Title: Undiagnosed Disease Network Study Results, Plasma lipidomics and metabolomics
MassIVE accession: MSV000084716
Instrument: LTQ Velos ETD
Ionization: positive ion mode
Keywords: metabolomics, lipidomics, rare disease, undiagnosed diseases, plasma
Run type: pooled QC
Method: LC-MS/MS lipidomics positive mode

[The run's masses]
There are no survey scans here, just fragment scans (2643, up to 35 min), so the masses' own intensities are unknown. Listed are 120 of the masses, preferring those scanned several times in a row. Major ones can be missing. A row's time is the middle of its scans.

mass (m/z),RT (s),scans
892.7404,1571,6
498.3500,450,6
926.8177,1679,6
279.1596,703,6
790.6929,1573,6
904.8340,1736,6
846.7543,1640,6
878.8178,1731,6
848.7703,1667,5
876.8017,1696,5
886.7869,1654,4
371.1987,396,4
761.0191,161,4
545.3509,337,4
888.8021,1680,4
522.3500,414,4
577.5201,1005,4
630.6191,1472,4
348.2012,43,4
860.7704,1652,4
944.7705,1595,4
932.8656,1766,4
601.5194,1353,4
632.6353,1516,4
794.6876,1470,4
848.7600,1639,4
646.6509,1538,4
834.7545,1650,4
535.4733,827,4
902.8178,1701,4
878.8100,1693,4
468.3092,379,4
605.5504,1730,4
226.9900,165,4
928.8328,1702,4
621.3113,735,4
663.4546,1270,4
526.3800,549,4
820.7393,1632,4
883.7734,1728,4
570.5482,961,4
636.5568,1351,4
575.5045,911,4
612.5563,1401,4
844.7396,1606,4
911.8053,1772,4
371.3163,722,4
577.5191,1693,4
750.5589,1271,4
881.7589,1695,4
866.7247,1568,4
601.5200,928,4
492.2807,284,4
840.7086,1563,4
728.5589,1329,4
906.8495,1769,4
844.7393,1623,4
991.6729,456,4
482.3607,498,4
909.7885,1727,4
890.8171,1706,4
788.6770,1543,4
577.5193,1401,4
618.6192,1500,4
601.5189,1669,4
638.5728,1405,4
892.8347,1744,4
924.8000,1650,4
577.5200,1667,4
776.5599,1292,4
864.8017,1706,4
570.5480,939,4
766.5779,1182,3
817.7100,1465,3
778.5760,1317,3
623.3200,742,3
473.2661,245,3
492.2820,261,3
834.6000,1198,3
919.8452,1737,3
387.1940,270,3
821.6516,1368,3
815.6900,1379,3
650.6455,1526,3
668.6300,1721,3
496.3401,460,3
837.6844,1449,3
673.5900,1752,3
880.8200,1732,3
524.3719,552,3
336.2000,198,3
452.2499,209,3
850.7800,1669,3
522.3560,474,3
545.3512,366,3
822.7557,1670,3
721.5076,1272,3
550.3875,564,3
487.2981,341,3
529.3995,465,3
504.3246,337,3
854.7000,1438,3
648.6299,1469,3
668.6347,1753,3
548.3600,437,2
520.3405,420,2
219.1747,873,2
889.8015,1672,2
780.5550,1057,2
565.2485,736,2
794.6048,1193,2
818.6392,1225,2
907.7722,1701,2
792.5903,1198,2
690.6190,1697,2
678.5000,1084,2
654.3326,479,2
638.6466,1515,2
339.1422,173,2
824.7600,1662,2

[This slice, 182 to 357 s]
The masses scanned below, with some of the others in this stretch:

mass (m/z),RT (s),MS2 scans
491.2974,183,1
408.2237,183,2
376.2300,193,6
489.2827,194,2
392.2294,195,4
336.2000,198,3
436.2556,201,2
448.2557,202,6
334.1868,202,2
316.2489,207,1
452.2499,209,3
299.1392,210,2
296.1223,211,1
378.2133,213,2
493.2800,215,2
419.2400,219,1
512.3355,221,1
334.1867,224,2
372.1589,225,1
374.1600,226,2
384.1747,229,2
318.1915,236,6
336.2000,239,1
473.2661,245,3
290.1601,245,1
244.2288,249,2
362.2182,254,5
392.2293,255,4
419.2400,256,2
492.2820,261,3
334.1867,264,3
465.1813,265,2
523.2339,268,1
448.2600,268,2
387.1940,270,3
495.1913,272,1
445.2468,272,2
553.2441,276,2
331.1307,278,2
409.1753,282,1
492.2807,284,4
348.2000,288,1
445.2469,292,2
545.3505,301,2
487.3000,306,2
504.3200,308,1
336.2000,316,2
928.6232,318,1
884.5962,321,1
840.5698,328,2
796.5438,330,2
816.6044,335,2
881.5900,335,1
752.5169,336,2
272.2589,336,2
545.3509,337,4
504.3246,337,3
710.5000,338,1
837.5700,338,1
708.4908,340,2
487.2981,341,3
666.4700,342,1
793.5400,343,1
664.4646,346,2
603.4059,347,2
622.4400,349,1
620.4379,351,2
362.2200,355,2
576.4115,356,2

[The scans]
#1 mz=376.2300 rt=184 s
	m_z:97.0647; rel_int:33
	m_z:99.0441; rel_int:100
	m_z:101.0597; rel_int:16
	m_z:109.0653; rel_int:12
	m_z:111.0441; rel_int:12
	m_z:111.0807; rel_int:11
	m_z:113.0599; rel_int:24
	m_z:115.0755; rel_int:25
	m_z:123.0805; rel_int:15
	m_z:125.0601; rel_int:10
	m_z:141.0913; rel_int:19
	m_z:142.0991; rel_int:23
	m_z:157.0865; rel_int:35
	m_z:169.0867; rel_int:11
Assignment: Tentative formulas, best first: C16H35NNaO7+, score 0.75. If right, neutral C16H35NO7, [M+Na]+. If C16H35NNaO7+: fragments: 169.0867 C9H13O3+, 157.0865 C8H13O3+, 141.0913 C8H13O2+, 125.0601 C7H9O2+, 123.0805 C8H11O+, 115.0755 C6H11O2+, 113.0599 C6H9O2+, 111.0807 C7H11O+, 111.0441 C6H7O2+, 109.0653 C7H9O+, 101.0597 C5H9O2+, 99.0441 C5H7O2+, 97.0647 C6H9O+.

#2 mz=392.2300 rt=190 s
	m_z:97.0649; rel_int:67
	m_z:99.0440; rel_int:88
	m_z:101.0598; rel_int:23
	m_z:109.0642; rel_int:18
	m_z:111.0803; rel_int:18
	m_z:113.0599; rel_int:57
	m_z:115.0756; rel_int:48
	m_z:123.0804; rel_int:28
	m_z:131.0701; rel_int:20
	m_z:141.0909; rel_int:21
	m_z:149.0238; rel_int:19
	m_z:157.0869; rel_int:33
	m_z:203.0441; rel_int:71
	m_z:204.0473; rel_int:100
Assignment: By mass alone: 157.0869 C8H13O3+, 115.0756 C6H11O2+.

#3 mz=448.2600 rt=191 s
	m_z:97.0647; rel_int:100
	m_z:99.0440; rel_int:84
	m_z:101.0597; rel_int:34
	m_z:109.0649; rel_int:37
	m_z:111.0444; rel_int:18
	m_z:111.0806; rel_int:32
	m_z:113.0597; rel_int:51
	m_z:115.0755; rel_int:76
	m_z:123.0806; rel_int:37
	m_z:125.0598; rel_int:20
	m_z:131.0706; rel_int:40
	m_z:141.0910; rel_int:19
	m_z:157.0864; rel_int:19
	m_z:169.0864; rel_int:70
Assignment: Tentative formulas, best first: C27H34N3O3+, score 0.52. If right, neutral C27H33N3O3, [M+H]+. If C27H34N3O3+: fragment formulas: 169.0864 C9H13O3+, 157.0864 C8H13O3+, 141.0910 C8H13O2+, 131.0706 C6H11O3+, 125.0598 C7H9O2+, 123.0806 C8H11O+, 115.0755 C6H11O2+, 113.0597 C6H9O2+, 111.0806 C7H11O+, 111.0444 C6H7O2+, 109.0649 C7H9O+, 101.0597 C5H9O2+, 99.0440 C5H7O2+, 97.0647 C6H9O+.

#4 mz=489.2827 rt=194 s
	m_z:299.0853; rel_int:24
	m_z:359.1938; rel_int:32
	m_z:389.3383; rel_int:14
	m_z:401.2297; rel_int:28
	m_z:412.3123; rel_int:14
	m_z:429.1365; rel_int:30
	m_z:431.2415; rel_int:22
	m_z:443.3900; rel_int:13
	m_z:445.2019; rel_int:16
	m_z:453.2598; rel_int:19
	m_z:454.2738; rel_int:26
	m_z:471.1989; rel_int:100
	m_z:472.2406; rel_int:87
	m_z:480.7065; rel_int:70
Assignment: Best ion formula, uncertain: C26H42NaO7+. A better scan would help confirm this. Much of the strong signal is not assigned to this ion.

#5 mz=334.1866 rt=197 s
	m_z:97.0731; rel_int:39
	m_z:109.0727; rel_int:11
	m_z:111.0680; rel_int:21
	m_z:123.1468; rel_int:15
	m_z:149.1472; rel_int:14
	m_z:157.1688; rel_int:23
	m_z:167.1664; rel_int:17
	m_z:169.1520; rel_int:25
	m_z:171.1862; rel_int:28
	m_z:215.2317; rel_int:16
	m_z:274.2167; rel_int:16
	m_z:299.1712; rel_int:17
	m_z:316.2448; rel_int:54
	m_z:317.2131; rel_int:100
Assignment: Composition C15H28NO7+; not identified further. A better scan would help confirm this. Much of the strong signal is not assigned to this ion.

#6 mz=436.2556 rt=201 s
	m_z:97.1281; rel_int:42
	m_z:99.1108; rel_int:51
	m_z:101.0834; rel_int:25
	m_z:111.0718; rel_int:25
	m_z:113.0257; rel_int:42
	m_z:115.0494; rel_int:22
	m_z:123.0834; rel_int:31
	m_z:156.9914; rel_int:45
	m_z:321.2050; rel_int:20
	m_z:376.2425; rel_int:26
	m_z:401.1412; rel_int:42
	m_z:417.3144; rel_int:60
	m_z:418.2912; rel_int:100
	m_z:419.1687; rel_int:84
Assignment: Best ion formula, uncertain: C20H38NO9+. A better scan would help confirm this. Much of the strong signal is not assigned to this ion.

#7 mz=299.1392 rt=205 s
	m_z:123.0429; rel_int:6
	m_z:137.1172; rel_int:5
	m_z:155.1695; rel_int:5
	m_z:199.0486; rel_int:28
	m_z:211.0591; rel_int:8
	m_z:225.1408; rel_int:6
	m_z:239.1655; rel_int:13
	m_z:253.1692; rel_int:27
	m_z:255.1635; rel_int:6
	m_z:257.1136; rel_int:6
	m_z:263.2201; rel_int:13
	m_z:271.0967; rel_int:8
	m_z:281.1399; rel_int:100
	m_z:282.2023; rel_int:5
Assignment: Best ion formula, uncertain: C17H19N2O3+. A better scan would help confirm this. Much of the strong signal is not assigned to this ion.

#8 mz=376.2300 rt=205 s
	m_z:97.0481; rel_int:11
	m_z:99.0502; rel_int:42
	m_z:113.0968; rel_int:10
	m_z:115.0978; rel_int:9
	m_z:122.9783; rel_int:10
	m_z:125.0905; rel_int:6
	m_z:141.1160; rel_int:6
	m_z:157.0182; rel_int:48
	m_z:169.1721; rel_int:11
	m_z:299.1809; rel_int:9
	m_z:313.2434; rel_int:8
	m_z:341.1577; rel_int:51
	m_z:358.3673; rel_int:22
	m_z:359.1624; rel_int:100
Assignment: By mass alone: 115.0978 C4H11N4+, 113.0968 C7H13O+.

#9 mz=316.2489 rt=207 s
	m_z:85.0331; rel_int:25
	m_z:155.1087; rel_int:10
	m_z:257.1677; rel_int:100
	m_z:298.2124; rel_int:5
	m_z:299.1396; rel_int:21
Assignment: Composition C17H34NO4+; not identified further. A better scan would help confirm this. Much of the strong signal is not assigned to this ion.

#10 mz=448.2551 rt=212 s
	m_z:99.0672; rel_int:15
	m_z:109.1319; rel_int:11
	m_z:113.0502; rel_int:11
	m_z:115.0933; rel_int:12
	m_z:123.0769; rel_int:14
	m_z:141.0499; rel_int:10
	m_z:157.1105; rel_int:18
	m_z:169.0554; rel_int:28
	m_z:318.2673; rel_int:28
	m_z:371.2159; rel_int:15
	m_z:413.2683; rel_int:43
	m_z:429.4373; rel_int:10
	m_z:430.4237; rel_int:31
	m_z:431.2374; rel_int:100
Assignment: No confident match or formula.

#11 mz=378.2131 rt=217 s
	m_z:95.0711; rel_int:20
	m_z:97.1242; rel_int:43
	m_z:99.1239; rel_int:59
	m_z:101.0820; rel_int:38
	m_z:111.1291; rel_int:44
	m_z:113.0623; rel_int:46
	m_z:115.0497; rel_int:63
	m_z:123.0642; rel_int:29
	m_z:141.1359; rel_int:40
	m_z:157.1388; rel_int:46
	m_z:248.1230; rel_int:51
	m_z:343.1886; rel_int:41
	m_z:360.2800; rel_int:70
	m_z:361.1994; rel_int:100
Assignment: By mass alone: 115.0497 C4H7N2O2+, 101.0820 C3H9N4+.

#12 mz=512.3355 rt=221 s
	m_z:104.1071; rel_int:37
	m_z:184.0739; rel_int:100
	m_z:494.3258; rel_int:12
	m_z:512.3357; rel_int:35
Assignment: Tentatively the lipid LPC 16:0;O (C24H50NO8P, [M+H]+).
Fragment ions: m/z 104.1071 C5H14NO+ | m/z 184.0739 C5H15NO4P+ | m/z 494.3258 C24H49NO7P+ (H2O lost) | m/z 512.3357 precursor

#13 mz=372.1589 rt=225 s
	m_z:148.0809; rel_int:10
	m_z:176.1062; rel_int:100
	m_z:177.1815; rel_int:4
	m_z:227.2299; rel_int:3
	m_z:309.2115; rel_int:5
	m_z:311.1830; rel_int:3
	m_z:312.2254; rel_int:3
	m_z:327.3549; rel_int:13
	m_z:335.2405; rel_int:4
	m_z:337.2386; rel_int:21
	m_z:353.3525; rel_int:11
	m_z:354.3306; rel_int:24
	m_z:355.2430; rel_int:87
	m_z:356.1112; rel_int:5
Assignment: Best ion formula, uncertain: C19H23ClN5O+. A better scan would help confirm this.

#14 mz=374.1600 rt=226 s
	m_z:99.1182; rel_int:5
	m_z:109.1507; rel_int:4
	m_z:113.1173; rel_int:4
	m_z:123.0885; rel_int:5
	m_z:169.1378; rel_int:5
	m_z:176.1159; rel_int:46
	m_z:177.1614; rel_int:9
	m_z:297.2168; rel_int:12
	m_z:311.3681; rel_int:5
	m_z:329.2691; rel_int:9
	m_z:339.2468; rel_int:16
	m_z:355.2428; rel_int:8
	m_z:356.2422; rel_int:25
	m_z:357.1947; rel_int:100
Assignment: Best ion formula, uncertain: C20H24NO6+. A better scan would help confirm this.

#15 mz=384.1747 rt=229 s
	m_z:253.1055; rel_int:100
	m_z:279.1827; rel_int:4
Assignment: [M+H]+ of C21H25N3O2S, probably Quetiapine, OCCOCCN1CCN(C2=Nc3ccccc3Sc3ccccc32)CC1. A better scan would help confirm this.
Possible structures for C21H25N3O2S [M+H]+ (probability): 0.77 Quetiapine, OCCOCCN1CCN(C2=Nc3ccccc3Sc3ccccc32)CC1 | 0.23 not listed
Fragment ions: m/z 253.1055 C17H17S+ (C4H9N3O2 lost)

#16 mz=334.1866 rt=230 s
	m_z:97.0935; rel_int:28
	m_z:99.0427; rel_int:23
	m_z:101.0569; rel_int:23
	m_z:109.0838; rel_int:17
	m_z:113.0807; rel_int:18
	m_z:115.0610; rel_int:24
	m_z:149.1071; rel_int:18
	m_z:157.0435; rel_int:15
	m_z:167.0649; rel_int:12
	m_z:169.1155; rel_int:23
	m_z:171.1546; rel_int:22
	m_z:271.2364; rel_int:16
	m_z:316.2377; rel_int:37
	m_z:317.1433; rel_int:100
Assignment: Composition C15H28NO7+; not identified further. A better scan would help confirm this. Much of the strong signal is not assigned to this ion.

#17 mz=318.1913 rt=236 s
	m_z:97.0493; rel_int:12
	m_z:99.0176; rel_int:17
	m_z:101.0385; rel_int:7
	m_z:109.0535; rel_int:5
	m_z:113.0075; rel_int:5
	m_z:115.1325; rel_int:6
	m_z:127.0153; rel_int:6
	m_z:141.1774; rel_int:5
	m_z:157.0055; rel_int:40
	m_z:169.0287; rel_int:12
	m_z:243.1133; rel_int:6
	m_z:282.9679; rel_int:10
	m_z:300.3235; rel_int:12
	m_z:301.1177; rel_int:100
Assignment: Composition C15H28NO6+; not identified further. A better scan would help confirm this. Much of the strong signal is not assigned to this ion.

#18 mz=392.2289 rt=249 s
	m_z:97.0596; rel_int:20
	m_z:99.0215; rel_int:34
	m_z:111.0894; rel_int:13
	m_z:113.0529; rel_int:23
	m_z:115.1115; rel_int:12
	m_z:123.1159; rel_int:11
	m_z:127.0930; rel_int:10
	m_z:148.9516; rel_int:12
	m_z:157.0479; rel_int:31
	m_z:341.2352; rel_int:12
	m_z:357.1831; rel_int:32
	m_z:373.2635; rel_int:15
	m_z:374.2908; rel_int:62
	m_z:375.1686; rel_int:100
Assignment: Best ion formula, uncertain: C18H34NO8+. A better scan would help confirm this. Much of the strong signal is not assigned to this ion.

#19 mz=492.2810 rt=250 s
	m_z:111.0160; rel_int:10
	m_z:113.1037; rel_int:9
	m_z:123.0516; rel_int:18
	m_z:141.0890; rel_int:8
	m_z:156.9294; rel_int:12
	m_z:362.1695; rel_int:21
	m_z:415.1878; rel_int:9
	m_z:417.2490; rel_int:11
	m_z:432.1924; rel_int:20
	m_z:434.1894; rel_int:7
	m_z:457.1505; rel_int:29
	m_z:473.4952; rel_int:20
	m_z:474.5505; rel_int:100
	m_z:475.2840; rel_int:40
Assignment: Composition C23H42NO10+; not identified further. A better scan would help confirm this. Much of the strong signal is not assigned to this ion.

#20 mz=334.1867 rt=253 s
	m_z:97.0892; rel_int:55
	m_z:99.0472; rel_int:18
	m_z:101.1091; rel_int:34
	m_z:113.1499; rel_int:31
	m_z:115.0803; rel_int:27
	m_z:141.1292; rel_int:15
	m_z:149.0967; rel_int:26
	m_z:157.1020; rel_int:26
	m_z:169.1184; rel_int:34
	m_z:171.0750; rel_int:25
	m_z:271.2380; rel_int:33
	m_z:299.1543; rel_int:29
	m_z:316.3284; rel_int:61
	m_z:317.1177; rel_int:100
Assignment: Composition C15H28NO7+; not identified further. A better scan would help confirm this. Much of the strong signal is not assigned to this ion.

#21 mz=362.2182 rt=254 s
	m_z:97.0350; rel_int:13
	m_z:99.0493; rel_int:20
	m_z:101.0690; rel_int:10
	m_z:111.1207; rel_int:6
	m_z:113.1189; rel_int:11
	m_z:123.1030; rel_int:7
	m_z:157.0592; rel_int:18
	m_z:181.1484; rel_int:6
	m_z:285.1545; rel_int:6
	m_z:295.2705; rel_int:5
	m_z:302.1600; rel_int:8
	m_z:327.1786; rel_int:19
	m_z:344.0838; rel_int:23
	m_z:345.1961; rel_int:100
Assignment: Composition C17H32NO7+; not identified further. A better scan would help confirm this.

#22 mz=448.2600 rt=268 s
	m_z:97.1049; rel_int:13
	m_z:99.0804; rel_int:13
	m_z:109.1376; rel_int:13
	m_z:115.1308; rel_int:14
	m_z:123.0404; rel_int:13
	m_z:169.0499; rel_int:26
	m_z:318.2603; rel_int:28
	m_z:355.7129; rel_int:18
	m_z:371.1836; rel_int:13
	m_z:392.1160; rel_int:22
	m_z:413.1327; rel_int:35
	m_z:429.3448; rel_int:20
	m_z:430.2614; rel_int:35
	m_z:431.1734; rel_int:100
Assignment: Unknown.

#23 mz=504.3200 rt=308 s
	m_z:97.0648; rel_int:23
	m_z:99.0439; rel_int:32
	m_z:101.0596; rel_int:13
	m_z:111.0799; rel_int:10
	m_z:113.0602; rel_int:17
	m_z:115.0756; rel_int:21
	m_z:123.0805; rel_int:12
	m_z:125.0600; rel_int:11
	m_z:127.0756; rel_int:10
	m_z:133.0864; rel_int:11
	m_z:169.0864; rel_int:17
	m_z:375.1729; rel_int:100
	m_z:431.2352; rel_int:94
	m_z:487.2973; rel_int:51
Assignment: By mass alone: 133.0864 C6H13O3+, 127.0756 C7H11O2+, 125.0600 C7H9O2+, 115.0756 C6H11O2+, 113.0602 C6H9O2+. Tentative formulas, best first: C31H42N3O3+, score 0.18.

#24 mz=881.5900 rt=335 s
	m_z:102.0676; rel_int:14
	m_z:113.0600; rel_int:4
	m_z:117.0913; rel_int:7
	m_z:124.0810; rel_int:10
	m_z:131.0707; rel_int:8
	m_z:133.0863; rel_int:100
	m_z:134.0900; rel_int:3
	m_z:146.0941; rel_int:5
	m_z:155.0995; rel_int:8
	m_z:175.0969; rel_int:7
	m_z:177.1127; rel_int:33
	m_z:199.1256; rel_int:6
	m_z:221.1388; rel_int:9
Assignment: Best ion formula, uncertain: C44H85N2O15+. Another ion of the same compound would help confirm this.
Fragment ions: m/z 113.0600 C6H9O2+ | m/z 117.0913 C6H13O2+ | m/z 131.0707 C6H11O3+ | m/z 133.0863 C6H13O3+ | m/z 175.0969 C8H15O4+ | m/z 177.1127 C8H17O4+ | m/z 221.1388 C10H21O5+

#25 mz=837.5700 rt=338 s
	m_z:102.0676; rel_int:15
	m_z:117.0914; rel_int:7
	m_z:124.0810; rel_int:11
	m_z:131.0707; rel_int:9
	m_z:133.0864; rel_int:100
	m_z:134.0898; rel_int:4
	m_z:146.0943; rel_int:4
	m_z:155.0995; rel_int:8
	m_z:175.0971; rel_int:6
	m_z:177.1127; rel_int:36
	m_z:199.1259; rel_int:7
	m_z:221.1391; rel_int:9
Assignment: Best ion formula, uncertain: C42H81N2O14+. Another ion of the same compound would help confirm this.
Fragment ions: m/z 117.0914 C6H13O2+ | m/z 131.0707 C6H11O3+ | m/z 133.0864 C6H13O3+ | m/z 175.0971 C8H15O4+ | m/z 177.1127 C8H17O4+ | m/z 221.1391 C10H21O5+

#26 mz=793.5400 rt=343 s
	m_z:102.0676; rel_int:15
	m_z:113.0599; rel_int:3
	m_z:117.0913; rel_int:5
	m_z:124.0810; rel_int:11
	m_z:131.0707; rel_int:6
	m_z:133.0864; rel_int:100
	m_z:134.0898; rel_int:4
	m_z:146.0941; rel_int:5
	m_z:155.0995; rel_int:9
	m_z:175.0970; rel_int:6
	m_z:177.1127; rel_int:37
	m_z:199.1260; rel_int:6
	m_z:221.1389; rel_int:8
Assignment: Best ion formula, uncertain: C40H77N2O13+. Another ion of the same compound would help confirm this.
Fragment ions: m/z 117.0913 C6H13O2+ | m/z 131.0707 C6H11O3+ | m/z 133.0864 C6H13O3+ | m/z 175.0970 C8H15O4+ | m/z 177.1127 C8H17O4+ | m/z 221.1389 C10H21O5+

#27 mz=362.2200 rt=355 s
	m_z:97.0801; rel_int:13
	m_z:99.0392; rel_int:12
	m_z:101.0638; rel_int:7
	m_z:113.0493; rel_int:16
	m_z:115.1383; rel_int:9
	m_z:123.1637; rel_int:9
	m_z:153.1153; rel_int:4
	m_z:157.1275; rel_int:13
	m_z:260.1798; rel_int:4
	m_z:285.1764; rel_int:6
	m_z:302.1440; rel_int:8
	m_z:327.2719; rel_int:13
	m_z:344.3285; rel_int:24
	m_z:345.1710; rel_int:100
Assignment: Composition C17H32NO7+; not identified further. A better scan would help confirm this. Much of the strong signal is not assigned to this ion.

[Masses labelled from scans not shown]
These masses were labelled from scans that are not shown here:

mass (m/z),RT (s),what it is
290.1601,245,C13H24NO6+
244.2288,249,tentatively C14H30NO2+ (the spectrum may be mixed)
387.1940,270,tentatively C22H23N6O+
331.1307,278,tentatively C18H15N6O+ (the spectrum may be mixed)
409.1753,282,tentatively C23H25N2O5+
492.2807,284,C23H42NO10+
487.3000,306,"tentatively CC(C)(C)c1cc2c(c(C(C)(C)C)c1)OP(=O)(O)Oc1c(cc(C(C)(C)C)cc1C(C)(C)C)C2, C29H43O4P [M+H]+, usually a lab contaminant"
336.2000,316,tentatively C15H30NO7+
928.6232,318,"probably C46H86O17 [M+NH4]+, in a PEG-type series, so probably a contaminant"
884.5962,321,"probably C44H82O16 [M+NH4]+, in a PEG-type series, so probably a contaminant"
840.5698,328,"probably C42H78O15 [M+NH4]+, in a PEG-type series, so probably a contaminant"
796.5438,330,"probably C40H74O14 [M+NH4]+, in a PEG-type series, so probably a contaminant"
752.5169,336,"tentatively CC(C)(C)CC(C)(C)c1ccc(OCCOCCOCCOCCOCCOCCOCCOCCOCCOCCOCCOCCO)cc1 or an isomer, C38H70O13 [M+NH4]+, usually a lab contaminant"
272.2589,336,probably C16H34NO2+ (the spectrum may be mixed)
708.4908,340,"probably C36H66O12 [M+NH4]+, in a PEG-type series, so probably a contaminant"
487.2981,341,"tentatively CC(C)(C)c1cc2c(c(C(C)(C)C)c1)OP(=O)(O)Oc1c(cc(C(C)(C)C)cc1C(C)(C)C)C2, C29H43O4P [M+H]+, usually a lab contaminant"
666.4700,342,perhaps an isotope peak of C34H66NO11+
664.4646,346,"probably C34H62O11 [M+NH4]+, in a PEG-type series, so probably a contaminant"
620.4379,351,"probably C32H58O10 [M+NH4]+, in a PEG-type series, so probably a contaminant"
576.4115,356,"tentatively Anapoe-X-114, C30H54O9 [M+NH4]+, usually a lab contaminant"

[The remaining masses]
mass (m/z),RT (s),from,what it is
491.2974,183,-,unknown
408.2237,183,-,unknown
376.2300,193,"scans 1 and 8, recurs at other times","unknown (perhaps background, or a peak's tail)"
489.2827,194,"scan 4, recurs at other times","tentatively C26H42NaO7+ (the spectrum may be mixed) (perhaps background, or a peak's tail)"
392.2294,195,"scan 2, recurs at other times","unknown (perhaps background, or a peak's tail)"
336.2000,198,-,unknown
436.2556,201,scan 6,tentatively C20H38NO9+ (the spectrum may be mixed)
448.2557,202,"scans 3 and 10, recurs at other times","unknown (perhaps background, or a peak's tail)"
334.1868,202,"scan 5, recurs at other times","probably C15H28NO7+ (the spectrum may be mixed) (perhaps background, or a peak's tail)"
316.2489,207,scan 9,probably C17H34NO4+ (the spectrum may be mixed)
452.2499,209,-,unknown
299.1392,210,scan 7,tentatively C17H19N2O3+ (the spectrum may be mixed)
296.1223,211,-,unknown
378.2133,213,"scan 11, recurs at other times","unknown (perhaps background, or a peak's tail)"
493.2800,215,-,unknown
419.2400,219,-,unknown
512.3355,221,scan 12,"tentatively LPC 16:0;O, C24H50NO8P [M+H]+"
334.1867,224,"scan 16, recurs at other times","probably C15H28NO7+ (the spectrum may be mixed) (perhaps background, or a peak's tail)"
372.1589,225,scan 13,tentatively C19H23ClN5O+
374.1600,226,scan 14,tentatively C20H24NO6+
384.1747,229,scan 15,"likely Quetiapine, C21H25N3O2S [M+H]+"
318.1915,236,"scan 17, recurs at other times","probably C15H28NO6+ (the spectrum may be mixed) (perhaps background, or a peak's tail)"
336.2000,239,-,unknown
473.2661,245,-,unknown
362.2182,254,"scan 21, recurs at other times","probably C17H32NO7+ (perhaps background, or a peak's tail)"
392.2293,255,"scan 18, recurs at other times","tentatively C18H34NO8+ (the spectrum may be mixed) (perhaps background, or a peak's tail)"
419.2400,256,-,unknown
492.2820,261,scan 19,probably C23H42NO10+ (the spectrum may be mixed)
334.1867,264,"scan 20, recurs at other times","probably C15H28NO7+ (the spectrum may be mixed) (perhaps background, or a peak's tail)"
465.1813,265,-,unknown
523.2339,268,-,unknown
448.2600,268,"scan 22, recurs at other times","unknown (perhaps background, or a peak's tail)"
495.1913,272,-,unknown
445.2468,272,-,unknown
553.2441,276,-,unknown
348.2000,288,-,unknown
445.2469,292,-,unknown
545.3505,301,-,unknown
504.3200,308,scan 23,unknown
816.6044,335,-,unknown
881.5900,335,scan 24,tentatively C44H85N2O15+
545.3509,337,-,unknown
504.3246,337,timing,"probably [M+NH4]+ of the molecule that gives 487.2981 (C29H43O4P), usually a lab contaminant"
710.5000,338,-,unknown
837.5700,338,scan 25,tentatively C42H81N2O14+
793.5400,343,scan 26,tentatively C40H77N2O13+
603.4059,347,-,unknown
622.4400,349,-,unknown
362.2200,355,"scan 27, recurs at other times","probably C17H32NO7+ (the spectrum may be mixed) (perhaps background, or a peak's tail)"

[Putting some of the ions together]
- At 341 s, 2 masses probably come from one molecule, tentatively CC(C)(C)c1cc2c(c(C(C)(C)C)c1)OP(=O)(O)Oc1c(cc(C(C)(C)C)cc1C(C)(C)C)C2 (C29H43O4P), usually a lab contaminant: 487.2981 [M+H]+ and 504.3246 [M+NH4]+.